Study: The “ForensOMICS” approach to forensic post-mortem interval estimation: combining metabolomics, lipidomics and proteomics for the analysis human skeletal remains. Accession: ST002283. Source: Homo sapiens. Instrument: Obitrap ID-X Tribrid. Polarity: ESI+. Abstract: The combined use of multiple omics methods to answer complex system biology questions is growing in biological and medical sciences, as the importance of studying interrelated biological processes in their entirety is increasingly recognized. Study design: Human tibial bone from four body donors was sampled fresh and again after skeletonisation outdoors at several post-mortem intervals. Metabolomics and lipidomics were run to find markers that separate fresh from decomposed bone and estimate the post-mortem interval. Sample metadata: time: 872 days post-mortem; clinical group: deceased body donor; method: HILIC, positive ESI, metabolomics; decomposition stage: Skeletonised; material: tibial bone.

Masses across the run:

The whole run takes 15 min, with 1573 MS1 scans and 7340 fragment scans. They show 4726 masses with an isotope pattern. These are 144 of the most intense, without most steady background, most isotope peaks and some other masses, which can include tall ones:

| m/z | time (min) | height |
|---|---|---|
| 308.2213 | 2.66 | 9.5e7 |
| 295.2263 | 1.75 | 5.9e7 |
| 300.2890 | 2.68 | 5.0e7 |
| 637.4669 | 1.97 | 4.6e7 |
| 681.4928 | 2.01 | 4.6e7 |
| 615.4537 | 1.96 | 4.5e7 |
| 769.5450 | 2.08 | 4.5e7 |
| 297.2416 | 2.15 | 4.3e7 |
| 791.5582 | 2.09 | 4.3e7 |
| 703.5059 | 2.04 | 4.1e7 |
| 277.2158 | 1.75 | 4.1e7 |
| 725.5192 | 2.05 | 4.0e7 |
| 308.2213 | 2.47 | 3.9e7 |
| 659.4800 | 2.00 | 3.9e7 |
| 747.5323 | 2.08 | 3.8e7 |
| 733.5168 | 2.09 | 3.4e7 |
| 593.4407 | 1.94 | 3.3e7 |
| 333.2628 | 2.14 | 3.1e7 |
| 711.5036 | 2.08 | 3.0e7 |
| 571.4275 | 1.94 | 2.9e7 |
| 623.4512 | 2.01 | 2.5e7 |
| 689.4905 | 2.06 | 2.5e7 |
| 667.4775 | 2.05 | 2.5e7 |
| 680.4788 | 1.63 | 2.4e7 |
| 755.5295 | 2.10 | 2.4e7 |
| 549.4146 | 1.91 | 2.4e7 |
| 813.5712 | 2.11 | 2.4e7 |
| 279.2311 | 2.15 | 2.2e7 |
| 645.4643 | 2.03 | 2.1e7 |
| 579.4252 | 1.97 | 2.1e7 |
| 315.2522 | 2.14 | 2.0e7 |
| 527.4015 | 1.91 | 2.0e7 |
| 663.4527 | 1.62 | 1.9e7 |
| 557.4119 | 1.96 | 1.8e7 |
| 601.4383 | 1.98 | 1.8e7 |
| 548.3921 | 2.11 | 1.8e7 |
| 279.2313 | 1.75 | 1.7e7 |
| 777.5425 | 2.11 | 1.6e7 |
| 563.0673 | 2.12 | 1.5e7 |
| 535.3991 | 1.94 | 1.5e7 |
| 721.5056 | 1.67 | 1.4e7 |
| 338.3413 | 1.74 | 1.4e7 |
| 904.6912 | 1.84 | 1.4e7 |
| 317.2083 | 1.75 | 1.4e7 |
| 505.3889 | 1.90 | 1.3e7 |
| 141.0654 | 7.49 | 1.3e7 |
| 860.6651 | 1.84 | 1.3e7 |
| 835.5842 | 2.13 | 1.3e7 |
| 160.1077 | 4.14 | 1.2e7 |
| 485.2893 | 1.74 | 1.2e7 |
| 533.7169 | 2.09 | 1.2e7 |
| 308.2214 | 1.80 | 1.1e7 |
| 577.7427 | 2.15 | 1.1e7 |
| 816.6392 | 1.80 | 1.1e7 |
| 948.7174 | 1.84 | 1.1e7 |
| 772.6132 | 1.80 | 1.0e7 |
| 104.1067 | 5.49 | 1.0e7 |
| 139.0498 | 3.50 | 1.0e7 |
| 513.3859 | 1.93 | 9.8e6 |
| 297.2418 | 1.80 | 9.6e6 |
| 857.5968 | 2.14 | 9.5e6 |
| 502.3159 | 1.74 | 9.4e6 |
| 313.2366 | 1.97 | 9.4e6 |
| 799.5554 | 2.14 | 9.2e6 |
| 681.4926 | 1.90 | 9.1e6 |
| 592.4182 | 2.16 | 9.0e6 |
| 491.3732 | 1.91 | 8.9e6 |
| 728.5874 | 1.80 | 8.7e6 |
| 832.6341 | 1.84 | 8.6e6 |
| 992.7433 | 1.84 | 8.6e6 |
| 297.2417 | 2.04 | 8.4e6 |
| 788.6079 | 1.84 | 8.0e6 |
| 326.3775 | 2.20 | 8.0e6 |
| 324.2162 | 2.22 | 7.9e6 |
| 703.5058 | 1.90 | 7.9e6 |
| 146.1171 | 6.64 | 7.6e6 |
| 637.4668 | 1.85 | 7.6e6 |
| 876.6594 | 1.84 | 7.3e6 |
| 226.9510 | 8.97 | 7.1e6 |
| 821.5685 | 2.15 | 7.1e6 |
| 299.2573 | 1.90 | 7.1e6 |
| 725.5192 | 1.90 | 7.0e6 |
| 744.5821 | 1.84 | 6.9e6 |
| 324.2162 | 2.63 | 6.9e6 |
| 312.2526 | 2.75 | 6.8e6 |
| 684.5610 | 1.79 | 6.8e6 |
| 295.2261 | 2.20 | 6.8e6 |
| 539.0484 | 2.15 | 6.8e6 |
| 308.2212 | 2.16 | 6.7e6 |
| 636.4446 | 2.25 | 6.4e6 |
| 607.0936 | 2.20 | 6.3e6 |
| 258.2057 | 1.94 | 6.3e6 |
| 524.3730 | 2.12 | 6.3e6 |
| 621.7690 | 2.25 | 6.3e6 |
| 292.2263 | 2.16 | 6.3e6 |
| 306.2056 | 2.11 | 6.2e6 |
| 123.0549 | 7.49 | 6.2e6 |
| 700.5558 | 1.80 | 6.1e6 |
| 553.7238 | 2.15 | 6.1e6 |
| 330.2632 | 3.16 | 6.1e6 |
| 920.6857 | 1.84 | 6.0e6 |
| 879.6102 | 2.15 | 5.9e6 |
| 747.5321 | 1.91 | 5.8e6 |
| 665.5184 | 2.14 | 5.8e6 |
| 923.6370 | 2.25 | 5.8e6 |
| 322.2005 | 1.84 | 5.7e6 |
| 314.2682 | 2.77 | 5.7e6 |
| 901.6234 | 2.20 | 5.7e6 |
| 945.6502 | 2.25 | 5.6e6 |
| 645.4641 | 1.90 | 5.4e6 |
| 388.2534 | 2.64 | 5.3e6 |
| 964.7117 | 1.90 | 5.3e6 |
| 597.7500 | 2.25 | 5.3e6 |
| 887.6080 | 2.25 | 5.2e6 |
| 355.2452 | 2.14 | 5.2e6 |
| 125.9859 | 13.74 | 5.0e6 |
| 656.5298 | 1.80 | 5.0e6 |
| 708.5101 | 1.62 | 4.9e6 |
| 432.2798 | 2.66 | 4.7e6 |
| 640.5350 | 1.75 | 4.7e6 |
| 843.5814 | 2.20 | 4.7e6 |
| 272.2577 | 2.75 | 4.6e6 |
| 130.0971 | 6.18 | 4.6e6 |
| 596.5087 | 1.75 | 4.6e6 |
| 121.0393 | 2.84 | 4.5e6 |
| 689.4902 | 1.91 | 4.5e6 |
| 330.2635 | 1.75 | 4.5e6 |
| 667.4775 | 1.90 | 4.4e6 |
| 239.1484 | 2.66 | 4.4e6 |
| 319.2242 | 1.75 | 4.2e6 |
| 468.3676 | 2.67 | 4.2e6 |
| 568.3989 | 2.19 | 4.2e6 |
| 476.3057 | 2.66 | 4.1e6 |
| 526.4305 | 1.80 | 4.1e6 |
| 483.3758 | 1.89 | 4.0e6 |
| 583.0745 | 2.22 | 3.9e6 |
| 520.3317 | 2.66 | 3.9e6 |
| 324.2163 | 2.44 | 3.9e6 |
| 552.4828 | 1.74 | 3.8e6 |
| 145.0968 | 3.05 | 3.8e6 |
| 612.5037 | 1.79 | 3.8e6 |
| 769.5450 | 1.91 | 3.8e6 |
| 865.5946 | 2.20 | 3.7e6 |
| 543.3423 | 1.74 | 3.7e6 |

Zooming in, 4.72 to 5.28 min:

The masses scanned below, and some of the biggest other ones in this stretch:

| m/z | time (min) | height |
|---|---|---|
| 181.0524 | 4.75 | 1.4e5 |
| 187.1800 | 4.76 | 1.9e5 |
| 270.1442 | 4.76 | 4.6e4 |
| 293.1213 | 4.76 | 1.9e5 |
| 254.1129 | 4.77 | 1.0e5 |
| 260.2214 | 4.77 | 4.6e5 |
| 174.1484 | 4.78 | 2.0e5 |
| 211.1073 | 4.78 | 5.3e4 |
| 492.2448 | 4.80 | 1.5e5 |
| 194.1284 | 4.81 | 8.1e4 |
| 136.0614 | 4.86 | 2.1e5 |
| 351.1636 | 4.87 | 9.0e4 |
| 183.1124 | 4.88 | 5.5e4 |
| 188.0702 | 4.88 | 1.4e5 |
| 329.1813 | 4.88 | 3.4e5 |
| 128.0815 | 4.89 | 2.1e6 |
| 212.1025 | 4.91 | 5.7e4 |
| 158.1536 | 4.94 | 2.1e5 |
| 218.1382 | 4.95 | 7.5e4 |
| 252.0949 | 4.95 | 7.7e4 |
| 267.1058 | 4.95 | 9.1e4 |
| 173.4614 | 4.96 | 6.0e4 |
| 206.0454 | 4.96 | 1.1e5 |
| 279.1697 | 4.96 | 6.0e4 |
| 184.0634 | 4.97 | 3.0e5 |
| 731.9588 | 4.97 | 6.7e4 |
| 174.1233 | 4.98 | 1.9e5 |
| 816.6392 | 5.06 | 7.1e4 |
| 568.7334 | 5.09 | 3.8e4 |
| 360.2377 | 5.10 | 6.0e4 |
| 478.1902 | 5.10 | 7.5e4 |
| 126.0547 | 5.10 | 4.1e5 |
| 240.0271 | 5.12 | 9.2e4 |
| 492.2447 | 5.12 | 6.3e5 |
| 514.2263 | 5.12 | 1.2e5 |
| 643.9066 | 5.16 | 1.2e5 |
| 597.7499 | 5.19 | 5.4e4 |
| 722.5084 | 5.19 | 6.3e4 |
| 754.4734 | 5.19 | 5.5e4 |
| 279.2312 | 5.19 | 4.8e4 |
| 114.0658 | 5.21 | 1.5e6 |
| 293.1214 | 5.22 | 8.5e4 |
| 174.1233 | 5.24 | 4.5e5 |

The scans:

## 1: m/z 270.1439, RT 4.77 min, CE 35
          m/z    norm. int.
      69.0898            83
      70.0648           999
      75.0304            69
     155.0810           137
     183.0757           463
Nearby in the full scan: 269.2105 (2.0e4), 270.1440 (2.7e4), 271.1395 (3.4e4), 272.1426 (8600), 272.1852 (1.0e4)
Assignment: Ion C12H20N3O4+, likely [M+H]+ of C12H19N3O4; structure open. Likely class: Carboxylic acids and derivatives.
Assigned peaks: 183.0757 C8H11N2O3+; 155.0810 C7H11N2O2+; 70.0648 C4H8N+

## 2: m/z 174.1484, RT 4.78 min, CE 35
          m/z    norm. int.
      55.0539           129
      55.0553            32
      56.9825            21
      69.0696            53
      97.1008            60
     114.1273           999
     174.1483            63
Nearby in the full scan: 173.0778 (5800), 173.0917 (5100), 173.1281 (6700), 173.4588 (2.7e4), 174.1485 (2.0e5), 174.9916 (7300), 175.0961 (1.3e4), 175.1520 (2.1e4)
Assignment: Likely Imagabalin, CCCC(C)CC(N)CC(=O)O (C9H19NO2, [M+H]+). Likely class: Carboxylic acids and derivatives.
Assigned peaks: 174.1483 C9H20NO2+ precursor; 114.1273 C7H16N+ (*C(N)CC(C)CCC); 97.1008 C7H13+; 69.0696 C5H9+; 55.0539 C4H7+
Candidates for C9H19NO2 [M+H]+, with the chance of each: 73% Imagabalin, CCCC(C)CC(N)CC(=O)O; 9% 3R-Aminononanoic acid, CCCCCCC(N)CC(=O)O; 18% none of these

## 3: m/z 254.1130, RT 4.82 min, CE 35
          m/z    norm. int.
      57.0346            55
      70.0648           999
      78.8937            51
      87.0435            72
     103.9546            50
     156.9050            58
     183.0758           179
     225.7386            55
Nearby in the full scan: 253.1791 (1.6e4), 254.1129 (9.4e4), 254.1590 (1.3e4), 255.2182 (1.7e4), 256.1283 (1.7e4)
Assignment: Ion formula C11H16N3O4+; adduct and structure open. Likely class: Carboxylic acids and derivatives.
Assigned peaks: 183.0758 C8H11N2O3+; 87.0435 C4H7O2+; 70.0648 C4H8N+

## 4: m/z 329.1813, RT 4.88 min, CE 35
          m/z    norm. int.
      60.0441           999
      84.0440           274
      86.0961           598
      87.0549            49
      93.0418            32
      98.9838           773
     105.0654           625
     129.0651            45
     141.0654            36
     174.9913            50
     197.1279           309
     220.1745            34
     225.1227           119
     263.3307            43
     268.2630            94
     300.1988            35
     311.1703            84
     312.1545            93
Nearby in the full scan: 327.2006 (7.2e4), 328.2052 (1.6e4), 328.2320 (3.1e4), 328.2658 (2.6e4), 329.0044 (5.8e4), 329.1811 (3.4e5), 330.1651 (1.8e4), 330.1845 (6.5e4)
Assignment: Ion C14H25N4O5+, likely [M+H]+ of C14H24N4O5; structure open.
Assigned peaks: 312.1545 C14H22N3O5+; 311.1703 C14H23N4O4+; 225.1227 C11H17N2O3+; 197.1279 C10H17N2O2+; 129.0651 C5H9N2O2+; 105.0654 C3H9N2O2+; 87.0549 C3H7N2O+; 86.0961 C5H12N+; 84.0440 C4H6NO+; 60.0441 C2H6NO+
Candidates for C14H24N4O5 [M+H]+, with the chance of each: 15% CC(C)CC(NC(=O)C1CCC(=O)N1)C(=O)NC(CO)C(N)=O (in silico); 85% none of these

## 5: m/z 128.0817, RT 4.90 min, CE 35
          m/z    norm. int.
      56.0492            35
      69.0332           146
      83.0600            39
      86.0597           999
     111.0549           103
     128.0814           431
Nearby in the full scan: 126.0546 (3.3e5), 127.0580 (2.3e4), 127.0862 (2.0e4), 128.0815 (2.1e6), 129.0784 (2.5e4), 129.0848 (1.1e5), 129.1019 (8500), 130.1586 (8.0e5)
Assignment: Ion formula C5H10N3O+; adduct and structure open.
Assigned peaks: 128.0814 C5H10N3O+ precursor; 111.0549 C5H7N2O+; 86.0597 C4H8NO+; 69.0332 C4H5O+
Candidates, with the chance of each: 7% 4-guanidinobutanoic acid, NC(N)=NCCCC(=O)O as [M+H-H2O]+; 4% NC1=NCCCC(=O)N1 as [M+H]+ (in silico); 89% none of these

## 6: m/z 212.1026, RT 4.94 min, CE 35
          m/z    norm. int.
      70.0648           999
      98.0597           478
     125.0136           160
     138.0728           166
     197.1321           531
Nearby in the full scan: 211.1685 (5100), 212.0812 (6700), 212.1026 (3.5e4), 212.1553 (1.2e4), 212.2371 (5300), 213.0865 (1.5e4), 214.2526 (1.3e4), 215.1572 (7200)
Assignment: Ion formula C9H14N3O3+; adduct and structure open.
Assigned peaks: 98.0597 C5H8NO+; 70.0648 C4H8N+

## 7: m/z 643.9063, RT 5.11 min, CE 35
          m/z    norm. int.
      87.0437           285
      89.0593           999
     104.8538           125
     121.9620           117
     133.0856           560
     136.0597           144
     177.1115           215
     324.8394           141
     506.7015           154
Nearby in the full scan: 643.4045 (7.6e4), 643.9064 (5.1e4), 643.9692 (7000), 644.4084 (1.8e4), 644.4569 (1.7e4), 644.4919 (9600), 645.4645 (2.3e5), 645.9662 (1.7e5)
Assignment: No formula scored well. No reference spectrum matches. The spectrum may be mixed.

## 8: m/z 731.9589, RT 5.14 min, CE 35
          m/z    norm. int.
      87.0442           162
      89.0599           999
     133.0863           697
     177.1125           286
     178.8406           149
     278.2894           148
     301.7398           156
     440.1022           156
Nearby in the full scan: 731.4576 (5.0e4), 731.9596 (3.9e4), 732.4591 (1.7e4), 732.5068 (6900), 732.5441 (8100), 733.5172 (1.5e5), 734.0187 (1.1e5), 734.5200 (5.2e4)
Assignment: No formula scored well. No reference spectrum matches. The spectrum may be mixed.

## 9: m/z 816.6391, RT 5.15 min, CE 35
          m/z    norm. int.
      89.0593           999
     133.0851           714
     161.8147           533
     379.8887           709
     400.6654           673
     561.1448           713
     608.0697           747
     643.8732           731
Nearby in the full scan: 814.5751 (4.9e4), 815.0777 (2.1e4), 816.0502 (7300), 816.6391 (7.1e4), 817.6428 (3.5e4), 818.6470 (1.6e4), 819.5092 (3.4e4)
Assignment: Tentative composition C42H90NO13+. Some main peaks are unassigned, so the spectrum may be mixed.

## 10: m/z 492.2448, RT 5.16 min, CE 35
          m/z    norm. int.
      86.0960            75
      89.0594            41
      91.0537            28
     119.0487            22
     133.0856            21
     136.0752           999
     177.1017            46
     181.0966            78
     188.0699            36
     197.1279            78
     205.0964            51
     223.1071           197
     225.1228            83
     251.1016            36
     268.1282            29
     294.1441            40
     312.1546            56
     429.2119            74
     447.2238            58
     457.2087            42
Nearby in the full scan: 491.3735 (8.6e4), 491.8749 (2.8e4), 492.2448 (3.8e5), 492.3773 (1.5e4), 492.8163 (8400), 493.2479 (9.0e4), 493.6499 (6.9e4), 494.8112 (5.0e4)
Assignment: Ion C23H34N5O7+, likely [M+H]+ of C23H33N5O7; structure open. Likely class: Polypeptides.
Assigned peaks: 429.2119 C22H29N4O5+; 312.1546 C14H22N3O5+; 225.1228 C11H17N2O3+; 223.1071 C11H15N2O3+; 205.0964 C11H13N2O2+; 197.1279 C10H17N2O2+; 181.0966 C9H13N2O2+; 177.1017 C10H13N2O+; 136.0752 C8H10NO+; 89.0594 C4H9O2+; 86.0960 C5H12N+
Candidates for C23H33N5O7 [M+H]+, with the chance of each: 14% CC(C)CC(NC(=O)C1CCC(=O)N1)C(=O)NC(CO)C(=O)NC(Cc1ccc(O)cc1)C(N)=O (in silico); 86% none of these

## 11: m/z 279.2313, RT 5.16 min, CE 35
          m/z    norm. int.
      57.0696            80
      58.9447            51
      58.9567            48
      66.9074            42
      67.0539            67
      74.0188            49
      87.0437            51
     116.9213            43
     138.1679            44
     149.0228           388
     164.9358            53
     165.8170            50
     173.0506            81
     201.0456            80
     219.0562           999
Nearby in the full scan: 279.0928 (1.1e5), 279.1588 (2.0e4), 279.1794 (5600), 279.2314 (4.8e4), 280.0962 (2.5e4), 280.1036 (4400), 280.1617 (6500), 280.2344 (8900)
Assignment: Tentative composition C18H31O2+. Another ion of the same compound would help confirm this. The spectrum may be mixed.

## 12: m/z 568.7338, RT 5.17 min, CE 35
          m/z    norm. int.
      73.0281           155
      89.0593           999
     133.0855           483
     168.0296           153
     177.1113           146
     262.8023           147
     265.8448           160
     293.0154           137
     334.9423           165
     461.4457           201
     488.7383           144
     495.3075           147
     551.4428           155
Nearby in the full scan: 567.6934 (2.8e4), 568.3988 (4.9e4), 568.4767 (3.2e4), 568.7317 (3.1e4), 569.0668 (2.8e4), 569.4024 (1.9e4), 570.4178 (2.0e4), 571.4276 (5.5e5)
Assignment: No formula scored well. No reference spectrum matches. The spectrum may be mixed.

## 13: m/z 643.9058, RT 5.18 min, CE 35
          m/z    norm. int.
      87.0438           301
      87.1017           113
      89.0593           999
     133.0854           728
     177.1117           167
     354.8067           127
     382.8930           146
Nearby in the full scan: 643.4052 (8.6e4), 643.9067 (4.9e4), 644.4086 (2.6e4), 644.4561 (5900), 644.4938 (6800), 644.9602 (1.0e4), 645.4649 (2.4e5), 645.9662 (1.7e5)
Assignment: No formula scored well. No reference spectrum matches. The spectrum may be mixed.

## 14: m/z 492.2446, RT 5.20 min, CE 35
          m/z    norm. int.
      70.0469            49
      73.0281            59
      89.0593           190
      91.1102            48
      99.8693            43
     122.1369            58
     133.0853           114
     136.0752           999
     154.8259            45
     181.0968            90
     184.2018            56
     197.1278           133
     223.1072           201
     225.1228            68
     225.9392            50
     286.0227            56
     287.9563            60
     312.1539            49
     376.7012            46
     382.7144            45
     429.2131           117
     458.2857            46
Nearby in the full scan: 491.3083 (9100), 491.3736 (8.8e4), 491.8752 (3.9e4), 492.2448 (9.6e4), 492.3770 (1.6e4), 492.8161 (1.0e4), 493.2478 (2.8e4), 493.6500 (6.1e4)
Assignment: Tentative composition C23H34N5O7+.
Assigned peaks: 429.2131 C22H29N4O5+; 312.1539 C14H22N3O5+; 225.1228 C11H17N2O3+; 223.1072 C11H15N2O3+; 197.1278 C10H17N2O2+; 181.0968 C9H13N2O2+; 136.0752 C8H10NO+; 133.0853 C6H13O3+; 89.0593 C4H9O2+; 73.0281 C3H5O2+

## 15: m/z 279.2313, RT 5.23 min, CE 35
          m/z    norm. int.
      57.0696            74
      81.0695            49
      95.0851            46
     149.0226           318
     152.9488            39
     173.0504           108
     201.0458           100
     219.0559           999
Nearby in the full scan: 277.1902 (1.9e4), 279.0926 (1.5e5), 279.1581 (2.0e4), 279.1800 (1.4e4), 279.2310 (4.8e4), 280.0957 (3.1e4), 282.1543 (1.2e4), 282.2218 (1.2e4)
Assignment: Tentative composition C18H31O2+. Another ion of the same compound would help confirm this. Some main peaks are unassigned, so the spectrum may be mixed. The spectrum may be mixed.

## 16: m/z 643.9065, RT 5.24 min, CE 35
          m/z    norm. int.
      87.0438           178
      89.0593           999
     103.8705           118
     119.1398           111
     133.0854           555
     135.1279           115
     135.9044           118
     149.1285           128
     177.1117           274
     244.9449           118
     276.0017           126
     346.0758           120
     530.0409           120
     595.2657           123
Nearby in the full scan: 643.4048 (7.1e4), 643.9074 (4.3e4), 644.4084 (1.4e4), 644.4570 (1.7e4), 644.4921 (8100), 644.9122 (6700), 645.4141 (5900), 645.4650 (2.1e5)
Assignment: No formula scored well. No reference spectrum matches. The spectrum may be mixed.

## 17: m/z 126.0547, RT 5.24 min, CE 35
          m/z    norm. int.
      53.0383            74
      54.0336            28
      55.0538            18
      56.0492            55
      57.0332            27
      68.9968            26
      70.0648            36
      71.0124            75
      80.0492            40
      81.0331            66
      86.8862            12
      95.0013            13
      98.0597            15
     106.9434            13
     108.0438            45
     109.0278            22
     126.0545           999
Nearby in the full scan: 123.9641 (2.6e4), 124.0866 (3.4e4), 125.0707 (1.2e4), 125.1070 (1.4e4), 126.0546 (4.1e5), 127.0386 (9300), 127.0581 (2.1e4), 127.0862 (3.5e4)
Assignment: Ion C6H8NO2+, likely [M+H]+ of C6H7NO2; structure open.
Assigned peaks: 126.0545 C6H8NO2+ precursor; 109.0278 C6H5O2+; 108.0438 C6H6NO+; 98.0597 C5H8NO+; 81.0331 C5H5O+; 80.0492 C5H6N+; 71.0124 C3H3O2+; 70.0648 C4H8N+; 68.9968 C3HO2+; 57.0332 C3H5O+; 56.0492 C3H6N+; 55.0538 C4H7+; 54.0336 C3H4N+; 53.0383 C4H5+
Candidates for C6H7NO2 [M+H]+, with the chance of each: 6% 2-methyl-4H-1,4-oxazepin-5-one, CC1=CNC(=O)C=CO1; 4% Cc1occc(=O)c1N (in silico); 3% Cc1c(N)occc1=O (in silico); 87% none of these

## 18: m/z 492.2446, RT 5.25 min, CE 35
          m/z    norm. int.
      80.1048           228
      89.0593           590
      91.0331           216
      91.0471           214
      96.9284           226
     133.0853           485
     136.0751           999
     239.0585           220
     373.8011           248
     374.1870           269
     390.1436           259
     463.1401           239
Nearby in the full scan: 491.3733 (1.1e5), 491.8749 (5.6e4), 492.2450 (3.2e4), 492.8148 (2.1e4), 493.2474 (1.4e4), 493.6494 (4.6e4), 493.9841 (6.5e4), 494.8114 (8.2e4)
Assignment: Ion C23H34N5O7+, likely [M+H]+ of C23H33N5O7; structure open. This scan alone may not settle the call. The spectrum may be mixed.
Assigned peaks: 136.0751 C8H10NO+; 133.0853 C6H13O3+; 89.0593 C4H9O2+
Candidates for C23H33N5O7 [M+H]+, with the chance of each: 11% CC(C)CC(NC(=O)C1CCC(=O)N1)C(=O)NC(CO)C(=O)NC(Cc1ccc(O)cc1)C(N)=O (in silico); 89% none of these

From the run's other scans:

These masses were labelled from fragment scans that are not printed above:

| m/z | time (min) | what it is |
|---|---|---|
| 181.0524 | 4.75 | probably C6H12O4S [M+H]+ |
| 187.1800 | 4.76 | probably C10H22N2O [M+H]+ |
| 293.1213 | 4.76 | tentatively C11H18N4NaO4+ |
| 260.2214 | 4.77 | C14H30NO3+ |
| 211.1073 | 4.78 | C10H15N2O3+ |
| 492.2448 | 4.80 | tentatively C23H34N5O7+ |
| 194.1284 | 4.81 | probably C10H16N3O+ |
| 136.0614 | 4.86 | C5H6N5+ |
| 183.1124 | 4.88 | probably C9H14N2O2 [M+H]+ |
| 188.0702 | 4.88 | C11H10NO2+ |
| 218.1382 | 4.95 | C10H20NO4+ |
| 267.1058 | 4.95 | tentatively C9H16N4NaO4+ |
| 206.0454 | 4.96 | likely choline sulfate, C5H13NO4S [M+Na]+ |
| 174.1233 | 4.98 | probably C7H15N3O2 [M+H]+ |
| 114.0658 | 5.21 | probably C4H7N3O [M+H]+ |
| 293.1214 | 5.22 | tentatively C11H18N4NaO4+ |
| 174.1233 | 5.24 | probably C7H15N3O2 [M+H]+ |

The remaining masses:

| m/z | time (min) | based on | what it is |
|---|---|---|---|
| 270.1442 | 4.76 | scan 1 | probably C12H19N3O4 [M+H]+ |
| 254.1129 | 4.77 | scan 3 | C11H16N3O4+ |
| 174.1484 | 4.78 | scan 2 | likely Imagabalin, C9H19NO2 [M+H]+ |
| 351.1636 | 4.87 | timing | probably [M+Na]+ of the molecule that gives 329.1813 (C14H24N4O5) |
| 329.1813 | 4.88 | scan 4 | probably C14H24N4O5 [M+H]+ |
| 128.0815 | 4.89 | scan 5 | C5H10N3O+ |
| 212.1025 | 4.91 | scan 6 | C9H14N3O3+ |
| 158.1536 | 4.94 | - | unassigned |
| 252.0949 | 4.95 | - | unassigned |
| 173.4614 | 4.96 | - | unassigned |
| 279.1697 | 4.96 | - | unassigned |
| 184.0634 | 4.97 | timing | probably [M+H]+ of the molecule that gives 206.0454 (likely choline sulfate) |
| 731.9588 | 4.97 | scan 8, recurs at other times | unassigned (perhaps background, or a peak's tail) |
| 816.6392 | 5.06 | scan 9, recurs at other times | tentatively C42H90NO13+ (the spectrum may be mixed) (perhaps background, or a peak's tail) |
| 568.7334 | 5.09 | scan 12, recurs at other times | unassigned (perhaps background, or a peak's tail) |
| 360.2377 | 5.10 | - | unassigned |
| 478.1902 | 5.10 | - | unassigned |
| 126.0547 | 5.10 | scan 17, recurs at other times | probably C6H7NO2 [M+H]+ (perhaps background, or a peak's tail) |
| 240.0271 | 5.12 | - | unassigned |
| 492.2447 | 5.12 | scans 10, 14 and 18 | probably C23H33N5O7 [M+H]+ |
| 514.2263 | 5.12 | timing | probably [M+Na]+ of the molecule that gives 492.2447 (C23H33N5O7) |
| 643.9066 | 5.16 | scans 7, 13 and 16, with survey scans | probably an isotope peak of 643.4048 |
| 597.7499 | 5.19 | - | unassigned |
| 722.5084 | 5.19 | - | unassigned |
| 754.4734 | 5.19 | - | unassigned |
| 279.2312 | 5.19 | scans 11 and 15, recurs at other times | tentatively C18H31O2+ (the spectrum may be mixed) (perhaps background, or a peak's tail) |

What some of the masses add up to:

- At 4.88 min, 2 masses probably come from one molecule, C14H24N4O5: 329.1813 [M+H]+ and 351.1636 [M+Na]+.
- At 4.96 min, 2 masses probably come from one molecule, likely choline sulfate (C5H13NO4S): 206.0454 [M+Na]+ and 184.0634 [M+H]+.
- At 5.12 min, 2 masses probably come from one molecule, C23H33N5O7: 492.2447 [M+H]+ and 514.2263 [M+Na]+.